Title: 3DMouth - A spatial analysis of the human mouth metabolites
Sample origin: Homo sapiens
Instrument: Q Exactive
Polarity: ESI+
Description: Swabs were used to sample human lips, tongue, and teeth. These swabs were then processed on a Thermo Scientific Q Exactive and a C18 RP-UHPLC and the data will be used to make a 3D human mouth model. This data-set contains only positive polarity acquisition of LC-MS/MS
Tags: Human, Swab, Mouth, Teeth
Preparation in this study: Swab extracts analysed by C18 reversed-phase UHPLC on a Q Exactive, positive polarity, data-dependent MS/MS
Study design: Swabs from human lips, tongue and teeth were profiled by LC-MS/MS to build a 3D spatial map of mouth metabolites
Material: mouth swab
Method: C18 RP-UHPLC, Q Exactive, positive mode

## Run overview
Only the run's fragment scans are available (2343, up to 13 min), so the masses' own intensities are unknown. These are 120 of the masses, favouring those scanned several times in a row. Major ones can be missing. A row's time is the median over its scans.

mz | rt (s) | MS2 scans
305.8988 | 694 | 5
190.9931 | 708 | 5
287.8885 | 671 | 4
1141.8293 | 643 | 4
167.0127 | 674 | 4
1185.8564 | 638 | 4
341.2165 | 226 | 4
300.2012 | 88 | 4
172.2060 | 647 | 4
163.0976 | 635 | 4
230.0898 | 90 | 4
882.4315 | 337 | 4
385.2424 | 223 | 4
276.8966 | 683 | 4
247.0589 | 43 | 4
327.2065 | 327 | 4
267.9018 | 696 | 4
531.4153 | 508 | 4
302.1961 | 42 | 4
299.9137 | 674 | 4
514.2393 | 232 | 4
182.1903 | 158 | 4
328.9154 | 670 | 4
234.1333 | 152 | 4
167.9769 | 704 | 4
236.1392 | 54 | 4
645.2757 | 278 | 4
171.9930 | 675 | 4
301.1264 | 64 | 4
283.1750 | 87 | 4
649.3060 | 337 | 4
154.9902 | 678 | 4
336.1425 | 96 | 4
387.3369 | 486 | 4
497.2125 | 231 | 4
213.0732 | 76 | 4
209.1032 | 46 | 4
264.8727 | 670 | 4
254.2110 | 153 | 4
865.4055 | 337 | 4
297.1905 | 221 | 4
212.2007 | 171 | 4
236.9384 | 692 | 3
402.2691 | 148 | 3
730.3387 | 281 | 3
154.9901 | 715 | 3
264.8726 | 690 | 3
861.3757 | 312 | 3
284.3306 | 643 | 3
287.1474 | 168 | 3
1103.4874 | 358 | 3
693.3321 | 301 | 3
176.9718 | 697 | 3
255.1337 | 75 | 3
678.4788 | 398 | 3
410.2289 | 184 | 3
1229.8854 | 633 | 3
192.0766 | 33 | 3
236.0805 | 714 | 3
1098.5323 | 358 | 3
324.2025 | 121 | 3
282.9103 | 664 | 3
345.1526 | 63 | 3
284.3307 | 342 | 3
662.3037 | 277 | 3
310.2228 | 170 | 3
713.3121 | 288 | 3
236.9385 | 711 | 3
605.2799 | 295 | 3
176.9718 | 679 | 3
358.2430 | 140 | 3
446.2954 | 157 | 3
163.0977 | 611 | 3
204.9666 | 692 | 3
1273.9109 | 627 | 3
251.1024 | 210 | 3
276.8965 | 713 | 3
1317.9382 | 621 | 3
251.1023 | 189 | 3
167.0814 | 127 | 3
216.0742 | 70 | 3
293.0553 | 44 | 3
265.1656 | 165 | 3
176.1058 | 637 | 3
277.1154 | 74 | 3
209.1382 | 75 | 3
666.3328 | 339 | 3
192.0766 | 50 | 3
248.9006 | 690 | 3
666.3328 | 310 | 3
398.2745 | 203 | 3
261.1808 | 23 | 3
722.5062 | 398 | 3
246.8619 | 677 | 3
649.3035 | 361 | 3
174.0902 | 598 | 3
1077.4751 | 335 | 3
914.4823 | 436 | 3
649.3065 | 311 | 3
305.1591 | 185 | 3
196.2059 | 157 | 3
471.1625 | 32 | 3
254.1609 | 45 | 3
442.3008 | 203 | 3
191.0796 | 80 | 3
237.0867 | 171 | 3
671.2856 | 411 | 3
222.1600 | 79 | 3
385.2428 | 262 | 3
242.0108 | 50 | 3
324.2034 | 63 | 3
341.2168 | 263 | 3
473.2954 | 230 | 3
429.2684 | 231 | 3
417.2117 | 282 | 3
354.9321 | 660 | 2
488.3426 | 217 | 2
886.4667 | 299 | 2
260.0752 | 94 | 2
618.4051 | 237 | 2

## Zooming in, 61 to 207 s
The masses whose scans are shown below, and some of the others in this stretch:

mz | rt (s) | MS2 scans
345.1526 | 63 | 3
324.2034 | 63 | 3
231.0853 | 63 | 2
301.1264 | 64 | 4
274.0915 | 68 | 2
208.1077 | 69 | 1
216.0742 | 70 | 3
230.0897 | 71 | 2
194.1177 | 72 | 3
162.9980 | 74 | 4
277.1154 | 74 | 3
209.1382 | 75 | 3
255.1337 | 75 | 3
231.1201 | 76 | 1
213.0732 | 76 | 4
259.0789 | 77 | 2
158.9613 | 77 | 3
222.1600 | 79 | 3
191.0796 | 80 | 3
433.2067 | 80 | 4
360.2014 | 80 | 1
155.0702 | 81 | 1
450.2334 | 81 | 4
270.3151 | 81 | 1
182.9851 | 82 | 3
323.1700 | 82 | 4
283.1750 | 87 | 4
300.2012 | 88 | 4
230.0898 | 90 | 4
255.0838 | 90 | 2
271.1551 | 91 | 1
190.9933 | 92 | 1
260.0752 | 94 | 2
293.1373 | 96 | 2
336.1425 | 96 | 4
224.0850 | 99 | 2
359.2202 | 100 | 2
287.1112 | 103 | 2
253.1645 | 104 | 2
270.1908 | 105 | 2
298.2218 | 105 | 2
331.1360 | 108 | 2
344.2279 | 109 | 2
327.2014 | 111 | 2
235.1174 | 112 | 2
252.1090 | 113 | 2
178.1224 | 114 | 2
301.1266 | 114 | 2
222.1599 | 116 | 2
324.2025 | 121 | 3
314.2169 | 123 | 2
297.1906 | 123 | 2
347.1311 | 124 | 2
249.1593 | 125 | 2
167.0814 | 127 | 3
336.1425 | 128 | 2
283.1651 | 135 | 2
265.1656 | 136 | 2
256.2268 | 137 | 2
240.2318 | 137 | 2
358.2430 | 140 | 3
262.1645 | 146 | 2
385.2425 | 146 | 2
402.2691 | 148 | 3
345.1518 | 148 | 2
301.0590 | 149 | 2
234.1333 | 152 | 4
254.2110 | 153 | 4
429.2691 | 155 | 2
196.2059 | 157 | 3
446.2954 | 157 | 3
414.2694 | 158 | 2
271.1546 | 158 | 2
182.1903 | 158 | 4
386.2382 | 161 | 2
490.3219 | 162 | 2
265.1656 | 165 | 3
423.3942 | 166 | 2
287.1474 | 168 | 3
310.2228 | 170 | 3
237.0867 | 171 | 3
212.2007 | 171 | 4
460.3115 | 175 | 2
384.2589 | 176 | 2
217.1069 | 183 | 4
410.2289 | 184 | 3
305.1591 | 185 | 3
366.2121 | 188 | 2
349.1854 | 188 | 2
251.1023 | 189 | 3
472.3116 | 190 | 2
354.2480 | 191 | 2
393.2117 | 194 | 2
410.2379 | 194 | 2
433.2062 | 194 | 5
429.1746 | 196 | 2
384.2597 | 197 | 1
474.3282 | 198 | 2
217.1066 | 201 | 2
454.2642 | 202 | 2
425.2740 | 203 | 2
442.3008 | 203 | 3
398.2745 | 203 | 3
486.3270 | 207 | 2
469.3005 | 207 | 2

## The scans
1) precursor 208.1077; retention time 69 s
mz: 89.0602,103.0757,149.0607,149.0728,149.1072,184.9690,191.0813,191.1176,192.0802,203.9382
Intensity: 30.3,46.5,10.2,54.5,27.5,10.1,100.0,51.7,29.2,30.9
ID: Tentative composition C10H14N3O2+. (p = 0.89).
Peak formulas, by exact mass: 103.0757 C5H11O2+ loss of C5H3N3 | 149.0607 C9H9O2+ loss of CH5N3 | 149.0728 C8H9N2O+ loss of C2H5NO | 149.1072 C9H13N2+ loss of CHNO2 | 191.0813 C10H11N2O2+ loss of NH3

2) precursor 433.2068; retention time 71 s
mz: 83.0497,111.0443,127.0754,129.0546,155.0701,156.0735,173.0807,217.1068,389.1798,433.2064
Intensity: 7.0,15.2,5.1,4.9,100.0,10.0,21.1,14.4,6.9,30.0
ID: [M+H]+ of C20H32O10; best candidate, uncertain: 1,4,7,14,17,20-hexaoxacyclohexacosane-8,13,21,26-tetrone, O=C1CCCCC(=O)OCCOCCOC(=O)CCCCC(=O)OCCOCCO1. (p = 0.67).
Peak formulas, by exact mass: 83.0497 C5H7O+ | 111.0443 C6H7O2+ | 127.0754 C7H11O2+ | 129.0546 C6H9O3+ | 217.1068 C10H17O5+ | 389.1798 C18H29O9+ loss of C2H4O | 433.2064 C20H33O10+ precursor
Possible structures for C20H32O10 [M+H]+ (probability): 1,4,7,14,17,20-hexaoxacyclohexacosane-8,13,21,26-tetrone, O=C1CCCCC(=O)OCCOCCOC(=O)CCCCC(=O)OCCOCCO1 67% | not listed 33%

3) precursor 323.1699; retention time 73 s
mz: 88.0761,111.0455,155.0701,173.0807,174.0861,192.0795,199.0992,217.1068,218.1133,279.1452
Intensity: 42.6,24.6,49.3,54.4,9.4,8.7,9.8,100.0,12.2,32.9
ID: Tentative composition C14H27O8+. (p = 0.89).
Peak formulas, by exact mass: 111.0455 C6H7O2+ | 217.1068 C10H17O5+ loss of C4H10O3 | 279.1452 C12H23O7+ loss of C2H4O

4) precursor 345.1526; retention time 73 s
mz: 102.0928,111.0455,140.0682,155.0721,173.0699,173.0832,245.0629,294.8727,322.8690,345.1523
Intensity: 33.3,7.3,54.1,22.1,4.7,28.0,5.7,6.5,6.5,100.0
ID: Tentative composition C14H26NaO8+. This ion alone may not settle the call. Much of the strong signal is not assigned to this ion.

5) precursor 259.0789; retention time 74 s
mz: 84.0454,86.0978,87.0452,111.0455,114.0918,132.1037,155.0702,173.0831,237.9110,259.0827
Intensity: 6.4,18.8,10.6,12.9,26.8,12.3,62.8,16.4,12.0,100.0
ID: Fragments with one fitting formula: 87.0452 C4H7O2+, 86.0978 C5H12N+, 84.0454 C4H6NO+.

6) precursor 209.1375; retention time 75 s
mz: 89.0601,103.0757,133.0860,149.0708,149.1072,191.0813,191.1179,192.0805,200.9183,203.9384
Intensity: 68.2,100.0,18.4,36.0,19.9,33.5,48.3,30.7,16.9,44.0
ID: Likely COCCOCCOCCOCCO (C9H20O5, [M+H]+). Much of the strong signal is not assigned to this ion.

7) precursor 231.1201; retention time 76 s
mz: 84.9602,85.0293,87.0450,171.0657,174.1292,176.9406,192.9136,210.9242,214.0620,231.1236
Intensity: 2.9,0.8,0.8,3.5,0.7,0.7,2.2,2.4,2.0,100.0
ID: Appears at about the same time as scan 6, and together they fit one molecule, C9H20O5, as [M+H]+ there and [M+Na]+ here. The ion is then C9H20NaO5+.

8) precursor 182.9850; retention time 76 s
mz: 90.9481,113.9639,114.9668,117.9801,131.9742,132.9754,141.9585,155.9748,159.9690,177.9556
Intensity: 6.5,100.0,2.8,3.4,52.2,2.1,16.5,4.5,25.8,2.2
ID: Reads as inorganic or metal-containing ion. (p = 0.80)

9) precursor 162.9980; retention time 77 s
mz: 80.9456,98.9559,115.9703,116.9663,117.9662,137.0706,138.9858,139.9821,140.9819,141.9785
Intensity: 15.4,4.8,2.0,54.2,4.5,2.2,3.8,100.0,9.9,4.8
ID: Reads as inorganic or metal-containing ion. (p = 0.80)

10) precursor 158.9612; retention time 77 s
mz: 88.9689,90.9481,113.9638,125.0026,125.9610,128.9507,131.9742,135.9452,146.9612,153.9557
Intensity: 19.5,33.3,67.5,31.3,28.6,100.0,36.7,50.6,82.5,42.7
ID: Reads as inorganic or metal-containing ion. (p = 0.80)

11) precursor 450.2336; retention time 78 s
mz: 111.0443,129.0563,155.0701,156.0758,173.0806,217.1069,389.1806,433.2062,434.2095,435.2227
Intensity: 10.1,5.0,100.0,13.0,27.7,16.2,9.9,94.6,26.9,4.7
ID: Likely 1,4,7,14,17,20-hexaoxacyclohexacosane-8,13,21,26-tetrone, O=C1CCCCC(=O)OCCOCCOC(=O)CCCCC(=O)OCCOCCO1 (C20H32O10, [M+NH4]+). (p = 0.74). Class: Carboxylic acids and derivatives.
Peak formulas, by exact mass: 111.0443 C6H7O2+ | 129.0563 C6H9O3+ | 217.1069 C10H17O5+ | 389.1806 C18H29O9+ loss of C2H7NO | 433.2062 C20H33O10+ loss of NH3
Possible structures for C20H32O10 [M+NH4]+ (probability): 1,4,7,14,17,20-hexaoxacyclohexacosane-8,13,21,26-tetrone, O=C1CCCCC(=O)OCCOCCOC(=O)CCCCC(=O)OCCOCCO1 74% | not listed 26%

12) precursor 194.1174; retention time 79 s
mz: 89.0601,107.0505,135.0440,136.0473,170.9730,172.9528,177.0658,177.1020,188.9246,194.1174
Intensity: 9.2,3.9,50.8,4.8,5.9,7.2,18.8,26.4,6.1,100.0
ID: Composition C11H16NO2+; not identified further.

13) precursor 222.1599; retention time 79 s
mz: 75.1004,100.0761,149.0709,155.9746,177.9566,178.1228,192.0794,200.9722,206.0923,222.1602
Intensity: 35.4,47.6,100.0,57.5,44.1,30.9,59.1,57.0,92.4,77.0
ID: Likely formula C12H19N3O ([M+H]+, ion C12H20N3O+). Much of the strong signal is not assigned to this ion.

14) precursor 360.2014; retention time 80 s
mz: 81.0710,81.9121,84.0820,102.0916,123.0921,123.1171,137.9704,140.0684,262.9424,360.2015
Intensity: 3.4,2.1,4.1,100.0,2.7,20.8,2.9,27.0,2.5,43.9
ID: Likely formula C17H29NO7 ([M+H]+, ion C17H30NO7+). (p = 0.89).
Peak formulas, by exact mass: 84.0820 C5H10N+ | 102.0916 C5H12NO+ | 123.1171 C9H15+ | 360.2015 C17H30NO7+ precursor
Possible structures for C17H29NO7 [M+H]+ (probability): CC1(C)CC(OC(=O)CC(CC(=O)O)C(=O)O)CC(C)(C)N1CCO (in silico) 13% | not listed 87%

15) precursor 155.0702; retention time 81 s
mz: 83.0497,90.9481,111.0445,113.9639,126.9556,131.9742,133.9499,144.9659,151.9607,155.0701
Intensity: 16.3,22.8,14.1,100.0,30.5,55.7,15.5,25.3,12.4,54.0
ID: Tentative composition C8H11O3+. May be an in-source fragment. Much of the strong signal is not assigned to this ion.

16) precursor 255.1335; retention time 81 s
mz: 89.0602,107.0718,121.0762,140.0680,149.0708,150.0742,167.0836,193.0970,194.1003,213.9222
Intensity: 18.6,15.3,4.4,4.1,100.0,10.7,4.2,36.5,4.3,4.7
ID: [M+H]+ of C12H18N2O4; a weak lead is Cc1ccc(NC(=O)OCCOCCO)cc1N or something close to it. (p = 0.51). Class: Benzene and substituted derivatives.
Peak formulas, by exact mass: 89.0602 C4H9O2+ loss of C8H10N2O2 | 107.0718 C4H11O3+ loss of C8H8N2O | 121.0762 C7H9N2+ loss of C5H10O4 | 149.0708 C8H9N2O+ loss of C4H10O3 | 167.0836 C8H11N2O2+ loss of C4H8O2 | 193.0970 C10H13N2O2+ loss of C2H6O2
Possible structures for C12H18N2O4 [M+H]+ (probability): Cc1ccc(NC(=O)OCCOCCO)cc1N 39% | Cc1ccc(N)cc1NC(=O)OCCOCCO 21% | Cc1c(N)cccc1NC(=O)OCCOCCO 15% | not listed 25%

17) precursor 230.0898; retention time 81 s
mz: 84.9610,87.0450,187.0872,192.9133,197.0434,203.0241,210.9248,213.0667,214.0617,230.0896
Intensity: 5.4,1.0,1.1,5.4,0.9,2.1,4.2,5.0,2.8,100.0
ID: Composition C10H13N3NaO2+; not identified further. This ion alone may not settle the call.

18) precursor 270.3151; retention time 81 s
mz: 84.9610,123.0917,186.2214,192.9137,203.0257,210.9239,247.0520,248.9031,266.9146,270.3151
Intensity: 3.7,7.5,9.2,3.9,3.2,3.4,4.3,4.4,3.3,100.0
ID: Tentative composition C18H40N+. A better scan would help confirm this.

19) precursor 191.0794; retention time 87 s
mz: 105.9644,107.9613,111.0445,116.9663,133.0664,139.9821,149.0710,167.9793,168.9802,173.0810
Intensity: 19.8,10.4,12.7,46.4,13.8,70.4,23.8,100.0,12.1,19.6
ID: Reads as inorganic or metal-containing ion. A better scan would help confirm this. (p = 0.75)

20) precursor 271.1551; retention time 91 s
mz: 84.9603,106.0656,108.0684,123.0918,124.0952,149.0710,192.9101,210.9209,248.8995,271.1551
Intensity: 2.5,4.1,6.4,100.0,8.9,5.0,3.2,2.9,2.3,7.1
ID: Tentative composition C15H19N4O+. (p = 0.54).
Peak formulas, by exact mass: 106.0656 C7H8N+ loss of C8H11N3O | 123.0918 C7H11N2+ loss of C8H8N2O | 149.0710 C8H9N2O+ loss of C7H10N2 | 271.1551 C15H19N4O+ precursor
Possible structures for C15H18N4O [M+H]+ (probability): 1,3-bis(5-amino-2-methylphenyl)urea, Cc1ccc(N)cc1NC(=O)Nc1cc(N)ccc1C 23% | 1,3-bis(3-amino-4-methylphenyl)urea, Cc1ccc(NC(=O)Nc2ccc(C)c(N)c2)cc1N 7% | not listed 70%

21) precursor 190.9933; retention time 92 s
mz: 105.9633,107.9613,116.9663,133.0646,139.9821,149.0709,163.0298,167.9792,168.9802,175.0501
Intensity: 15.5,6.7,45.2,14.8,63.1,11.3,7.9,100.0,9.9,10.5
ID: Reads as inorganic or metal-containing ion. (p = 0.80)

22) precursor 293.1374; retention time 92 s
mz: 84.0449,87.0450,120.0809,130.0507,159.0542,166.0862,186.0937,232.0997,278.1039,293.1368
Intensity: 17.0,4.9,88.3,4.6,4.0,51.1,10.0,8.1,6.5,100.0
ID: Tentative composition C15H18N4NaO+. This ion alone may not settle the call. (p = 0.73).
Peak formulas, by exact mass: 84.0449 C4H6NO+ | 120.0809 C8H10N+ loss of C7H8N3NaO | 186.0937 C12H12NO+ loss of C3H6N3Na | 293.1368 C15H18N4NaO+ precursor

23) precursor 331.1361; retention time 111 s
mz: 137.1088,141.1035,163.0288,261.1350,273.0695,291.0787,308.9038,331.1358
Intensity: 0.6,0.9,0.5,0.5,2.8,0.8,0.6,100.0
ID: Tentative composition C13H24NaO8+. This ion alone may not settle the call.

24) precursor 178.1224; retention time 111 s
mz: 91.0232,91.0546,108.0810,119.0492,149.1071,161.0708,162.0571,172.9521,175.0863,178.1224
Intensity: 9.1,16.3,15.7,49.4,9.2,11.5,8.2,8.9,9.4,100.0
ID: Likely formula C11H15NO ([M+H]+, ion C11H16NO+).

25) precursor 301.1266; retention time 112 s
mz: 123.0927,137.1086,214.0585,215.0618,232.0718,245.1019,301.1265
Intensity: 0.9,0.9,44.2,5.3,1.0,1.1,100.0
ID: Likely formula C13H18N4O3 ([M+Na]+, ion C13H18N4NaO3+). This ion alone may not settle the call. (p = 0.74).
Peak formulas, by exact mass: 214.0585 C9H9N3NaO2+ loss of C4H9NO | 301.1265 C13H18N4NaO3+ precursor

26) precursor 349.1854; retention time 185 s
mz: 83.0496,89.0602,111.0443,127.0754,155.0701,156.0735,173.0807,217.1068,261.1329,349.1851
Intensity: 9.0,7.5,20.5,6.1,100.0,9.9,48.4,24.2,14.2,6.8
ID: Likely formula C16H28O8 ([M+H]+, ion C16H29O8+). (p = 0.91).
Peak formulas, by exact mass: 83.0496 C5H7O+ | 89.0602 C4H9O2+ | 111.0443 C6H7O2+ | 127.0754 C7H11O2+ | 217.1068 C10H17O5+ loss of C6H12O3 | 261.1329 C12H21O6+ loss of C4H8O2 | 349.1851 C16H29O8+ precursor

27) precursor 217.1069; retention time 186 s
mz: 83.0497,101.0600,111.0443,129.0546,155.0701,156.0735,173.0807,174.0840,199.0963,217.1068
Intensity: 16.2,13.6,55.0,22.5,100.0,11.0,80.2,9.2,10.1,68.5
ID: Composition C10H17O5+; not identified further. May be an in-source fragment. (p = 0.99).
Peak formulas, by exact mass: 83.0497 C5H7O+ loss of C5H10O4 | 101.0600 C5H9O2+ loss of C5H8O3 | 111.0443 C6H7O2+ loss of C4H10O3 | 129.0546 C6H9O3+ loss of C4H8O2 | 199.0963 C10H15O4+ loss of H2O | 217.1068 C10H17O5+ precursor

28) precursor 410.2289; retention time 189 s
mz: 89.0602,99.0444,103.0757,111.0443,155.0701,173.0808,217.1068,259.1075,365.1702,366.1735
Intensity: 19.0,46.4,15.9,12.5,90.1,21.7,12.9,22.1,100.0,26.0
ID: Precursor loses C2H7N to 365.1702. Fragments with one fitting formula: 89.0602 C4H9O2+. Formula candidates: C20H32N3O6+ 0.12.

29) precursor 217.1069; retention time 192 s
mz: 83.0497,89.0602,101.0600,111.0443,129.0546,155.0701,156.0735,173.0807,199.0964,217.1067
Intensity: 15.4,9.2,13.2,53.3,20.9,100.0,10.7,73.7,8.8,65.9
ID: Composition C10H17O5+; not identified further. May be an in-source fragment. (p = 0.99).
Peak formulas, by exact mass: 83.0497 C5H7O+ loss of C5H10O4 | 89.0602 C4H9O2+ loss of C6H8O3 | 101.0600 C5H9O2+ loss of C5H8O3 | 111.0443 C6H7O2+ loss of C4H10O3 | 129.0546 C6H9O3+ loss of C4H8O2 | 199.0964 C10H15O4+ loss of H2O | 217.1067 C10H17O5+ precursor

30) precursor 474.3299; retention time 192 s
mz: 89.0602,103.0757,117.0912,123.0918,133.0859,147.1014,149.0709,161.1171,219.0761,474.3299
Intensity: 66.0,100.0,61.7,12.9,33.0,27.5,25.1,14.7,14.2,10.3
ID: Likely formula C21H44O10 ([M+NH4]+, ion C21H48NO10+). (p = 0.90).
Peak formulas, by exact mass: 89.0602 C4H9O2+ | 103.0757 C5H11O2+ | 117.0912 C6H13O2+ | 147.1014 C7H15O3+ | 161.1171 C8H17O3+ | 474.3299 C21H48NO10+ precursor

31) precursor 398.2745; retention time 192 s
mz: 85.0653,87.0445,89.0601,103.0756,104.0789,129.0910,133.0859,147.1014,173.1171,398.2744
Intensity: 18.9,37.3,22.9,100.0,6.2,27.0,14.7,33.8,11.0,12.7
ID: [M+NH4]+ of C18H36O8; best candidate, uncertain: C=CCOCCOCCOCCOCCOCCOCCOCCOC. (p = 0.69). Class: Organooxygen compounds.
Peak formulas, by exact mass: 85.0653 C5H9O+ | 87.0445 C4H7O2+ | 89.0601 C4H9O2+ | 103.0756 C5H11O2+ | 129.0910 C7H13O2+ | 147.1014 C7H15O3+ | 173.1171 C9H17O3+ | 398.2744 C18H40NO8+ precursor
Possible structures for C18H36O8 [M+NH4]+ (probability): C=CCOCCOCCOCCOCCOCCOCCOCCOC 69% | not listed 31%

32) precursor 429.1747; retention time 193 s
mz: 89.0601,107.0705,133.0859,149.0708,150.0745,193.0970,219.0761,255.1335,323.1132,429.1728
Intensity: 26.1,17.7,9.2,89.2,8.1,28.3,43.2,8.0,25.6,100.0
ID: Likely formula C18H30O10 ([M+Na]+, ion C18H30NaO10+). This ion alone may not settle the call. (p = 0.89).
Peak formulas, by exact mass: 89.0601 C4H9O2+ | 107.0705 C4H11O3+ | 429.1728 C18H30NaO10+ precursor

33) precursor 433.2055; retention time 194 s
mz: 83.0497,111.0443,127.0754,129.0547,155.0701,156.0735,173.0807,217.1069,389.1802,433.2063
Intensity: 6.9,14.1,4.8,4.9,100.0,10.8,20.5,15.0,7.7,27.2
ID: [M+H]+ of C20H32O10; best candidate, uncertain: 1,4,7,14,17,20-hexaoxacyclohexacosane-8,13,21,26-tetrone, O=C1CCCCC(=O)OCCOCCOC(=O)CCCCC(=O)OCCOCCO1. (p = 0.67).
Peak formulas, by exact mass: 83.0497 C5H7O+ | 111.0443 C6H7O2+ | 127.0754 C7H11O2+ | 129.0547 C6H9O3+ | 217.1069 C10H17O5+ | 389.1802 C18H29O9+ loss of C2H4O | 433.2063 C20H33O10+ precursor
Possible structures for C20H32O10 [M+H]+ (probability): 1,4,7,14,17,20-hexaoxacyclohexacosane-8,13,21,26-tetrone, O=C1CCCCC(=O)OCCOCCOC(=O)CCCCC(=O)OCCOCCO1 67% | not listed 33%

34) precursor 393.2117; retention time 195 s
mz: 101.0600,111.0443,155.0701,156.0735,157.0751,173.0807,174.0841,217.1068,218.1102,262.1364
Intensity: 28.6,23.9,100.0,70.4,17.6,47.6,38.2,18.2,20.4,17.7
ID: Likely formula C18H32O9 ([M+H]+, ion C18H33O9+). (p = 0.87).
Peak formulas, by exact mass: 101.0600 C5H9O2+ | 111.0443 C6H7O2+ | 217.1068 C10H17O5+ loss of C8H16O4

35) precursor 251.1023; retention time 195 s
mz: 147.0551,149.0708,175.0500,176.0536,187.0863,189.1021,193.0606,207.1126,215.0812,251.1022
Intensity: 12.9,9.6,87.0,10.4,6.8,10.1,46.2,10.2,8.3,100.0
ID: Likely formula C12H14N2O4 ([M+H]+, ion C12H15N2O4+). (p = 0.99).
Peak formulas, by exact mass: 147.0551 C8H7N2O+ loss of C4H8O3 | 149.0708 C8H9N2O+ loss of C4H6O3 | 175.0500 C9H7N2O2+ loss of C3H8O2 | 187.0863 C11H11N2O+ loss of CH2O2 + H2O | 189.1021 C11H13N2O+ loss of CH2O3 | 193.0606 C9H9N2O3+ loss of C3H6O | 207.1126 C11H15N2O2+ loss of CO2 | 215.0812 C12H11N2O2+ loss of 2 H2O | 251.1022 C12H15N2O4+ precursor

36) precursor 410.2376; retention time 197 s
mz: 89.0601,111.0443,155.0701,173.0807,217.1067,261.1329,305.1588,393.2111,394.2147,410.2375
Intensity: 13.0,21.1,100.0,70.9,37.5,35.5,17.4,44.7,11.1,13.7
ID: Appears at about the same time as scan 34, and together they fit one molecule, C18H32O9, as [M+H]+ there and [M+NH4]+ here. So this ion is probably C18H36NO9+.
Peak formulas, by exact mass: 89.0601 C4H9O2+ | 111.0443 C6H7O2+ | 217.1067 C10H17O5+ loss of C8H19NO4 | 261.1329 C12H21O6+ loss of C6H15NO3 | 305.1588 C14H25O7+ loss of C4H11NO2 | 393.2111 C18H33O9+ loss of NH3 | 410.2375 C18H36NO9+ precursor
Possible structures for C18H32O9 [M+NH4]+ (probability): O=C1CCCCC(=O)OCCOCCOCCOCCOCCOCCO1 (in silico) 12% | not listed 88%

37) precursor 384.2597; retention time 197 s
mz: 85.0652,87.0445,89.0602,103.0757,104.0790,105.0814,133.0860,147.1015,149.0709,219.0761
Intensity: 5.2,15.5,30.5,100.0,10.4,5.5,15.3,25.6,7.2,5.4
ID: Tentative composition C17H38NO8+. (p = 0.87).
Peak formulas, by exact mass: 85.0652 C5H9O+ | 87.0445 C4H7O2+ | 89.0602 C4H9O2+ | 103.0757 C5H11O2+ | 147.1015 C7H15O3+
Possible structures (probability): COCCOCCOCCOCCOCCOCCOCCOCCN as [M+H]+ 25% | COCCOCCOCCOCCOCCOCCOCCC(C)=O as [M+NH4]+ 6% | C=COCCOCCOCCOCCOCCOCCOCCOC as [M+NH4]+ 4% | not listed 65%

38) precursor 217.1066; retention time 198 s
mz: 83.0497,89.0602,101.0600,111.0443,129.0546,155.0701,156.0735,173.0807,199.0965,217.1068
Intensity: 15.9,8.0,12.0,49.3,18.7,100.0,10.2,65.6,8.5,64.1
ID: Composition C10H17O5+; not identified further. May be an in-source fragment. (p = 0.99).
Peak formulas, by exact mass: 83.0497 C5H7O+ loss of C5H10O4 | 89.0602 C4H9O2+ loss of C6H8O3 | 101.0600 C5H9O2+ loss of C5H8O3 | 111.0443 C6H7O2+ loss of C4H10O3 | 129.0546 C6H9O3+ loss of C4H8O2 | 199.0965 C10H15O4+ loss of H2O | 217.1068 C10H17O5+ precursor

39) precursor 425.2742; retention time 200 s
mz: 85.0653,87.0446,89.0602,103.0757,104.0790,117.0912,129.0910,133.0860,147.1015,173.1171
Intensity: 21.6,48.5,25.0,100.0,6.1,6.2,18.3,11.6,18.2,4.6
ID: Likely formula C20H40O9 ([M+H]+, ion C20H41O9+). (p = 0.93). Class: Organooxygen compounds.
Peak formulas, by exact mass: 85.0653 C5H9O+ | 87.0446 C4H7O2+ | 89.0602 C4H9O2+ | 103.0757 C5H11O2+ | 117.0912 C6H13O2+ | 129.0910 C7H13O2+ | 147.1015 C7H15O3+ | 173.1171 C9H17O3+
Possible structures for C20H40O9 [M+H]+ (probability): C=CCOCCOCCOCCOCCOCCOCCOCCOCCOC 47% | C=C(C)OCCOCCOCCOCCOCCOCCOCCOCCOC (in silico) 3% | not listed 50%

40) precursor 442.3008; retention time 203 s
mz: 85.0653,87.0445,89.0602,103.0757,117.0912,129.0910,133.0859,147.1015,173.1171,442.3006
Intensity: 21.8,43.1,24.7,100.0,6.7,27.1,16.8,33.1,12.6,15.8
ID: Comes out with scan 39, and the two masses fit one molecule, C20H40O9, as [M+H]+ there and [M+NH4]+ here. So this ion is probably C20H44NO9+.
Peak formulas, by exact mass: 85.0653 C5H9O+ | 87.0445 C4H7O2+ | 89.0602 C4H9O2+ | 103.0757 C5H11O2+ | 117.0912 C6H13O2+ | 129.0910 C7H13O2+ | 147.1015 C7H15O3+ | 173.1171 C9H17O3+ | 442.3006 C20H44NO9+ precursor
Possible structures for C20H40O9 [M+NH4]+ (probability): C=CCOCCOCCOCCOCCOCCOCCOCCOCCOC 44% | COCCOCCOCCOCCOCCOCCOCCC(=O)OC(C)(C)C 4% | C=C(C)OCCOCCOCCOCCOCCOCCOCCOCCOC (in silico) 3% | not listed 49%

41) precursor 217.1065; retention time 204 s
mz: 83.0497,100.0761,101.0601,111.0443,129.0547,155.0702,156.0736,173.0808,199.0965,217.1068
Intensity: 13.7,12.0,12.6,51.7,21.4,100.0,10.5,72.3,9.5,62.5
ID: Composition C10H17O5+; not identified further. May be an in-source fragment. (p = 0.99).
Peak formulas, by exact mass: 83.0497 C5H7O+ loss of C5H10O4 | 101.0601 C5H9O2+ loss of C5H8O3 | 111.0443 C6H7O2+ loss of C4H10O3 | 129.0547 C6H9O3+ loss of C4H8O2 | 199.0965 C10H15O4+ loss of H2O | 217.1068 C10H17O5+ precursor

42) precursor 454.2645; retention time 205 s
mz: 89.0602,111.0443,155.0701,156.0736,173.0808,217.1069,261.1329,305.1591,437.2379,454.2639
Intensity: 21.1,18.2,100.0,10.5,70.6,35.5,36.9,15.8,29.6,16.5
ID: Likely formula C20H36O10 ([M+NH4]+, ion C20H40NO10+). (p = 0.99).
Peak formulas, by exact mass: 89.0602 C4H9O2+ | 111.0443 C6H7O2+ | 217.1069 C10H17O5+ | 261.1329 C12H21O6+ loss of C8H19NO4 | 305.1591 C14H25O7+ loss of C6H15NO3 | 437.2379 C20H37O10+ loss of NH3 | 454.2639 C20H40NO10+ precursor
Possible structures for C20H36O10 [M+NH4]+ (probability): O=C1CCCCC(=O)OCCOCCOCCOCCOCCOCCOCCO1 (in silico) 15% | not listed 85%

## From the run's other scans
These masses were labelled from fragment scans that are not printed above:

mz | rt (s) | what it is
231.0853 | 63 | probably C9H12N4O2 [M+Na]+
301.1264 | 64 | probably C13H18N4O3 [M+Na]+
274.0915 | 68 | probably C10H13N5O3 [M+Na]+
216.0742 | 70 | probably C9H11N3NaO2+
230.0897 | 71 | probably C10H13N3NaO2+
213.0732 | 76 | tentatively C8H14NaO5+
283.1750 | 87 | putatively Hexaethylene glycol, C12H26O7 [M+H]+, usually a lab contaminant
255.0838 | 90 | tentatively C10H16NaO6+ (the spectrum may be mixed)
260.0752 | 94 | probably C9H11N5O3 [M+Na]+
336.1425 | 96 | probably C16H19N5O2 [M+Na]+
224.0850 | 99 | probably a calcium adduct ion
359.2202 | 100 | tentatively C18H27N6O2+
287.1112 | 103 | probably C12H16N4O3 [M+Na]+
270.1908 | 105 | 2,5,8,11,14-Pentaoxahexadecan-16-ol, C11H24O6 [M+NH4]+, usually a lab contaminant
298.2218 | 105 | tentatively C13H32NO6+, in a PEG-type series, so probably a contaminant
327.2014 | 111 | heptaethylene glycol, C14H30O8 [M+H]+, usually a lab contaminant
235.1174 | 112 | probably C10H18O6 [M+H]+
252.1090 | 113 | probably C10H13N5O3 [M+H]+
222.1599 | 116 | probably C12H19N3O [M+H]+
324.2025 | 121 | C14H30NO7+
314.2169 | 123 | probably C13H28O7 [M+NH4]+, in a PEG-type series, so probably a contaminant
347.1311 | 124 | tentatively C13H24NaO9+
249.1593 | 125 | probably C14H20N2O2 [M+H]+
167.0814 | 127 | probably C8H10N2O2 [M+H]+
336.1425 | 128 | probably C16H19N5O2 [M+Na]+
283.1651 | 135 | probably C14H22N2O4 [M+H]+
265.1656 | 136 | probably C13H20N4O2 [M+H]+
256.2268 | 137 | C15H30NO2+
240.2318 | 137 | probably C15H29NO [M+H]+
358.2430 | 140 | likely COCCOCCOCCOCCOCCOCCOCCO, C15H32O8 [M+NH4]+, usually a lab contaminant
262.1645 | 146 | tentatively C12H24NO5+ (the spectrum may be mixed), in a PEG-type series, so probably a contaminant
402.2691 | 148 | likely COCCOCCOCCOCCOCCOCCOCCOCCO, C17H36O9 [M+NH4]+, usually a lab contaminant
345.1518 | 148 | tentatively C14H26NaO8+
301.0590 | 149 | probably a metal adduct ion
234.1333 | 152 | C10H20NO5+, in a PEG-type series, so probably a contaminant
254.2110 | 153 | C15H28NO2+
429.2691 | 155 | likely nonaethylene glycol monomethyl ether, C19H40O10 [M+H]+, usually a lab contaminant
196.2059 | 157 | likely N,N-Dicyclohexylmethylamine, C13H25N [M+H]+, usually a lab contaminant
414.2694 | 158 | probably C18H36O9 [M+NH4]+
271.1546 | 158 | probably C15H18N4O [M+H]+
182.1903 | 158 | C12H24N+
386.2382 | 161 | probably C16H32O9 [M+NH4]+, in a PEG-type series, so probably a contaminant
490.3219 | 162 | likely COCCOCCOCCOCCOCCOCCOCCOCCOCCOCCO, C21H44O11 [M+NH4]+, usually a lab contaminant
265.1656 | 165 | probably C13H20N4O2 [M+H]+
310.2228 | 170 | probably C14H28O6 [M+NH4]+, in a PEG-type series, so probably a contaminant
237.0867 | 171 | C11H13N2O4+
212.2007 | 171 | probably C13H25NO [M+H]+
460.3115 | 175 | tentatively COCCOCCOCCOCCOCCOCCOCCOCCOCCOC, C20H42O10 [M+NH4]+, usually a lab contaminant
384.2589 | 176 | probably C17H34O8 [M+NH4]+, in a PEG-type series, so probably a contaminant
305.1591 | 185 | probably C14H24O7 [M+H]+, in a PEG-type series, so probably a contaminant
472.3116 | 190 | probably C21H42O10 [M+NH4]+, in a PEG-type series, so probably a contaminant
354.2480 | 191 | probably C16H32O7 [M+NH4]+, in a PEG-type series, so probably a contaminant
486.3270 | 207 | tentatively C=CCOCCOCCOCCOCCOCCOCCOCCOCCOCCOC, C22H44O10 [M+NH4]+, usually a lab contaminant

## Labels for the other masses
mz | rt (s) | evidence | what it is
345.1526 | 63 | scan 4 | tentatively C14H26NaO8+ (the spectrum may be mixed)
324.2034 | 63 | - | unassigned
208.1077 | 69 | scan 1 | tentatively C10H14N3O2+
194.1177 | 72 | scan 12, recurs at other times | probably C11H16NO2+ (perhaps background, or a peak's tail)
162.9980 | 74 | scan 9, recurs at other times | probably an inorganic or metal-containing ion (perhaps background, or a peak's tail)
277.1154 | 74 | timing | probably [M+Na]+ of the molecule that gives 255.1337 (tentatively Cc1ccc(NC(=O)OCCOCCO)cc1N or an isomer)
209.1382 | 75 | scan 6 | likely COCCOCCOCCOCCO, C9H20O5 [M+H]+ (the spectrum may be mixed), usually a lab contaminant
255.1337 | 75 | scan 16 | tentatively Cc1ccc(NC(=O)OCCOCCO)cc1N or an isomer, C12H18N2O4 [M+H]+
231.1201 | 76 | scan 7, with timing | probably [M+Na]+ of the molecule that gives 209.1382 (likely COCCOCCOCCOCCO), usually a lab contaminant
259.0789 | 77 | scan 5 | unassigned
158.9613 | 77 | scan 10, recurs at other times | probably an inorganic or metal-containing ion (perhaps background, or a peak's tail)
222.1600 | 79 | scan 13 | probably C12H19N3O [M+H]+ (the spectrum may be mixed)
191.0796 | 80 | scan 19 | probably an inorganic or metal-containing ion
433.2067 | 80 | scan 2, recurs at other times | tentatively 1,4,7,14,17,20-hexaoxacyclohexacosane-8,13,21,26-tetrone, C20H32O10 [M+H]+, usually a lab contaminant (perhaps background, or a peak's tail)
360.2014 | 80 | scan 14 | probably C17H29NO7 [M+H]+
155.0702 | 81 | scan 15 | tentatively C8H11O3+ (the spectrum may be mixed)
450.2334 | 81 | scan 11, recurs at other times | likely 1,4,7,14,17,20-hexaoxacyclohexacosane-8,13,21,26-tetrone, C20H32O10 [M+NH4]+, usually a lab contaminant (perhaps background, or a peak's tail)
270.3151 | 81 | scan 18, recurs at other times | tentatively C18H40N+ (perhaps background, or a peak's tail)
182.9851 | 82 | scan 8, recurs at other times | probably an inorganic or metal-containing ion (perhaps background, or a peak's tail)
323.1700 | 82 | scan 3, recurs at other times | tentatively C14H27O8+ (perhaps background, or a peak's tail)
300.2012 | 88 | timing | probably [M+NH4]+ of the molecule that gives 283.1750 (putatively Hexaethylene glycol), usually a lab contaminant
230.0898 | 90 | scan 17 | probably C10H13N3NaO2+
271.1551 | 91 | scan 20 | tentatively C15H19N4O+
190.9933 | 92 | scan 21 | probably an inorganic or metal-containing ion
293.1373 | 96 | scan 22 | tentatively C15H18N4NaO+
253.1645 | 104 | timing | probably [M+H]+ of the molecule that gives 270.1908 (2,5,8,11,14-Pentaoxahexadecan-16-ol), usually a lab contaminant
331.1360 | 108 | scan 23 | tentatively C13H24NaO8+
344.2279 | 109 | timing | probably [M+NH4]+ of the molecule that gives 327.2014 (heptaethylene glycol), usually a lab contaminant
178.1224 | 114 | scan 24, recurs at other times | probably C11H15NO [M+H]+ (perhaps background, or a peak's tail)
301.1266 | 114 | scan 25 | probably C13H18N4O3 [M+Na]+
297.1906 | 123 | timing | probably [M+H]+ of the molecule that gives 314.2169 (C13H28O7), in a PEG-type series, so probably a contaminant
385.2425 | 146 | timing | probably [M+H]+ of the molecule that gives 402.2691 (likely COCCOCCOCCOCCOCCOCCOCCOCCO), usually a lab contaminant
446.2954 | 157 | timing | probably [M+NH4]+ of the molecule that gives 429.2691 (likely nonaethylene glycol monomethyl ether), usually a lab contaminant
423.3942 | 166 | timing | probably [2M+H]+ of the molecule that gives 212.2007 (C13H25NO)
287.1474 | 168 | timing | probably [M+Na]+ of the molecule that gives 265.1656 (C13H20N4O2)
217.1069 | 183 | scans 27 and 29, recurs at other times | C10H17O5+ (perhaps background, or a peak's tail)
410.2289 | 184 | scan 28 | unassigned
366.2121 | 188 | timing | probably [M+NH4]+ of the molecule that gives 349.1854 (C16H28O8), in a PEG-type series, so probably a contaminant
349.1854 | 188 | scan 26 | probably C16H28O8 [M+H]+, in a PEG-type series, so probably a contaminant
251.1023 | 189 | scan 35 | probably C12H14N2O4 [M+H]+
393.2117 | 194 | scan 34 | probably C18H32O9 [M+H]+, in a PEG-type series, so probably a contaminant
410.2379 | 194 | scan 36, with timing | probably [M+NH4]+ of the molecule that gives 393.2117 (C18H32O9), in a PEG-type series, so probably a contaminant
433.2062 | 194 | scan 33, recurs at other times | tentatively 1,4,7,14,17,20-hexaoxacyclohexacosane-8,13,21,26-tetrone, C20H32O10 [M+H]+, usually a lab contaminant (perhaps background, or a peak's tail)
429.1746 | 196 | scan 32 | probably C18H30O10 [M+Na]+
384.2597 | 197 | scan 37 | tentatively C17H38NO8+, in a PEG-type series, so probably a contaminant
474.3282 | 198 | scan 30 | probably C21H44O10 [M+NH4]+
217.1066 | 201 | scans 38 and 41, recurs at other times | C10H17O5+ (perhaps background, or a peak's tail)
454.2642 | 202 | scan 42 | probably C20H36O10 [M+NH4]+, in a PEG-type series, so probably a contaminant
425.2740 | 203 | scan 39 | probably C20H40O9 [M+H]+, in a PEG-type series, so probably a contaminant
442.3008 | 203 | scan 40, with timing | probably [M+NH4]+ of the molecule that gives 425.2740 (C20H40O9), in a PEG-type series, so probably a contaminant
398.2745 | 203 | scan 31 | tentatively C=CCOCCOCCOCCOCCOCCOCCOCCOC, C18H36O8 [M+NH4]+, usually a lab contaminant
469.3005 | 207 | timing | probably [M+H]+ of the molecule that gives 486.3270 (tentatively C=CCOCCOCCOCCOCCOCCOCCOCCOCCOCCOC), usually a lab contaminant

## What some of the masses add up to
- At 75 s, 2 masses probably come from one molecule, likely COCCOCCOCCOCCO (C9H20O5), usually a lab contaminant: 209.1382 [M+H]+ and 231.1201 [M+Na]+.
- At 75 s, 2 masses probably come from one molecule, tentatively Cc1ccc(NC(=O)OCCOCCO)cc1N or an isomer (C12H18N2O4): 255.1337 [M+H]+ and 277.1154 [M+Na]+.
- At 87 s, 2 masses probably come from one molecule, putatively Hexaethylene glycol (C12H26O7), usually a lab contaminant: 283.1750 [M+H]+ and 300.2012 [M+NH4]+.
- At 105 s, 2 masses probably come from one molecule, 2,5,8,11,14-Pentaoxahexadecan-16-ol (C11H24O6), usually a lab contaminant: 270.1908 [M+NH4]+ and 253.1645 [M+H]+.
- At 111 s, 2 masses probably come from one molecule, heptaethylene glycol (C14H30O8), usually a lab contaminant: 327.2014 [M+H]+ and 344.2279 [M+NH4]+.
- At 123 s, 2 masses probably come from one molecule, C13H28O7, in a PEG-type series, so probably a contaminant: 314.2169 [M+NH4]+ and 297.1906 [M+H]+.
- At 148 s, 2 masses probably come from one molecule, likely COCCOCCOCCOCCOCCOCCOCCOCCO (C17H36O9), usually a lab contaminant: 402.2691 [M+NH4]+ and 385.2425 [M+H]+.
- At 155 s, 2 masses probably come from one molecule, likely nonaethylene glycol monomethyl ether (C19H40O10), usually a lab contaminant: 429.2691 [M+H]+ and 446.2954 [M+NH4]+.
- At 165 s, 2 masses probably come from one molecule, C13H20N4O2: 265.1656 [M+H]+ and 287.1474 [M+Na]+.
- At 171 s, 2 masses probably come from one molecule, C13H25NO: 212.2007 [M+H]+ and 423.3942 [2M+H]+.
- At 188 s, 2 masses probably come from one molecule, C16H28O8, in a PEG-type series, so probably a contaminant: 349.1854 [M+H]+ and 366.2121 [M+NH4]+.
- At 194 s, 2 masses probably come from one molecule, C18H32O9, in a PEG-type series, so probably a contaminant: 393.2117 [M+H]+ and 410.2379 [M+NH4]+.
- At 203 s, 2 masses probably come from one molecule, C20H40O9, in a PEG-type series, so probably a contaminant: 425.2740 [M+H]+ and 442.3008 [M+NH4]+.
- At 207 s, 2 masses probably come from one molecule, tentatively C=CCOCCOCCOCCOCCOCCOCCOCCOCCOCCOC (C22H44O10), usually a lab contaminant: 486.3270 [M+NH4]+ and 469.3005 [M+H]+.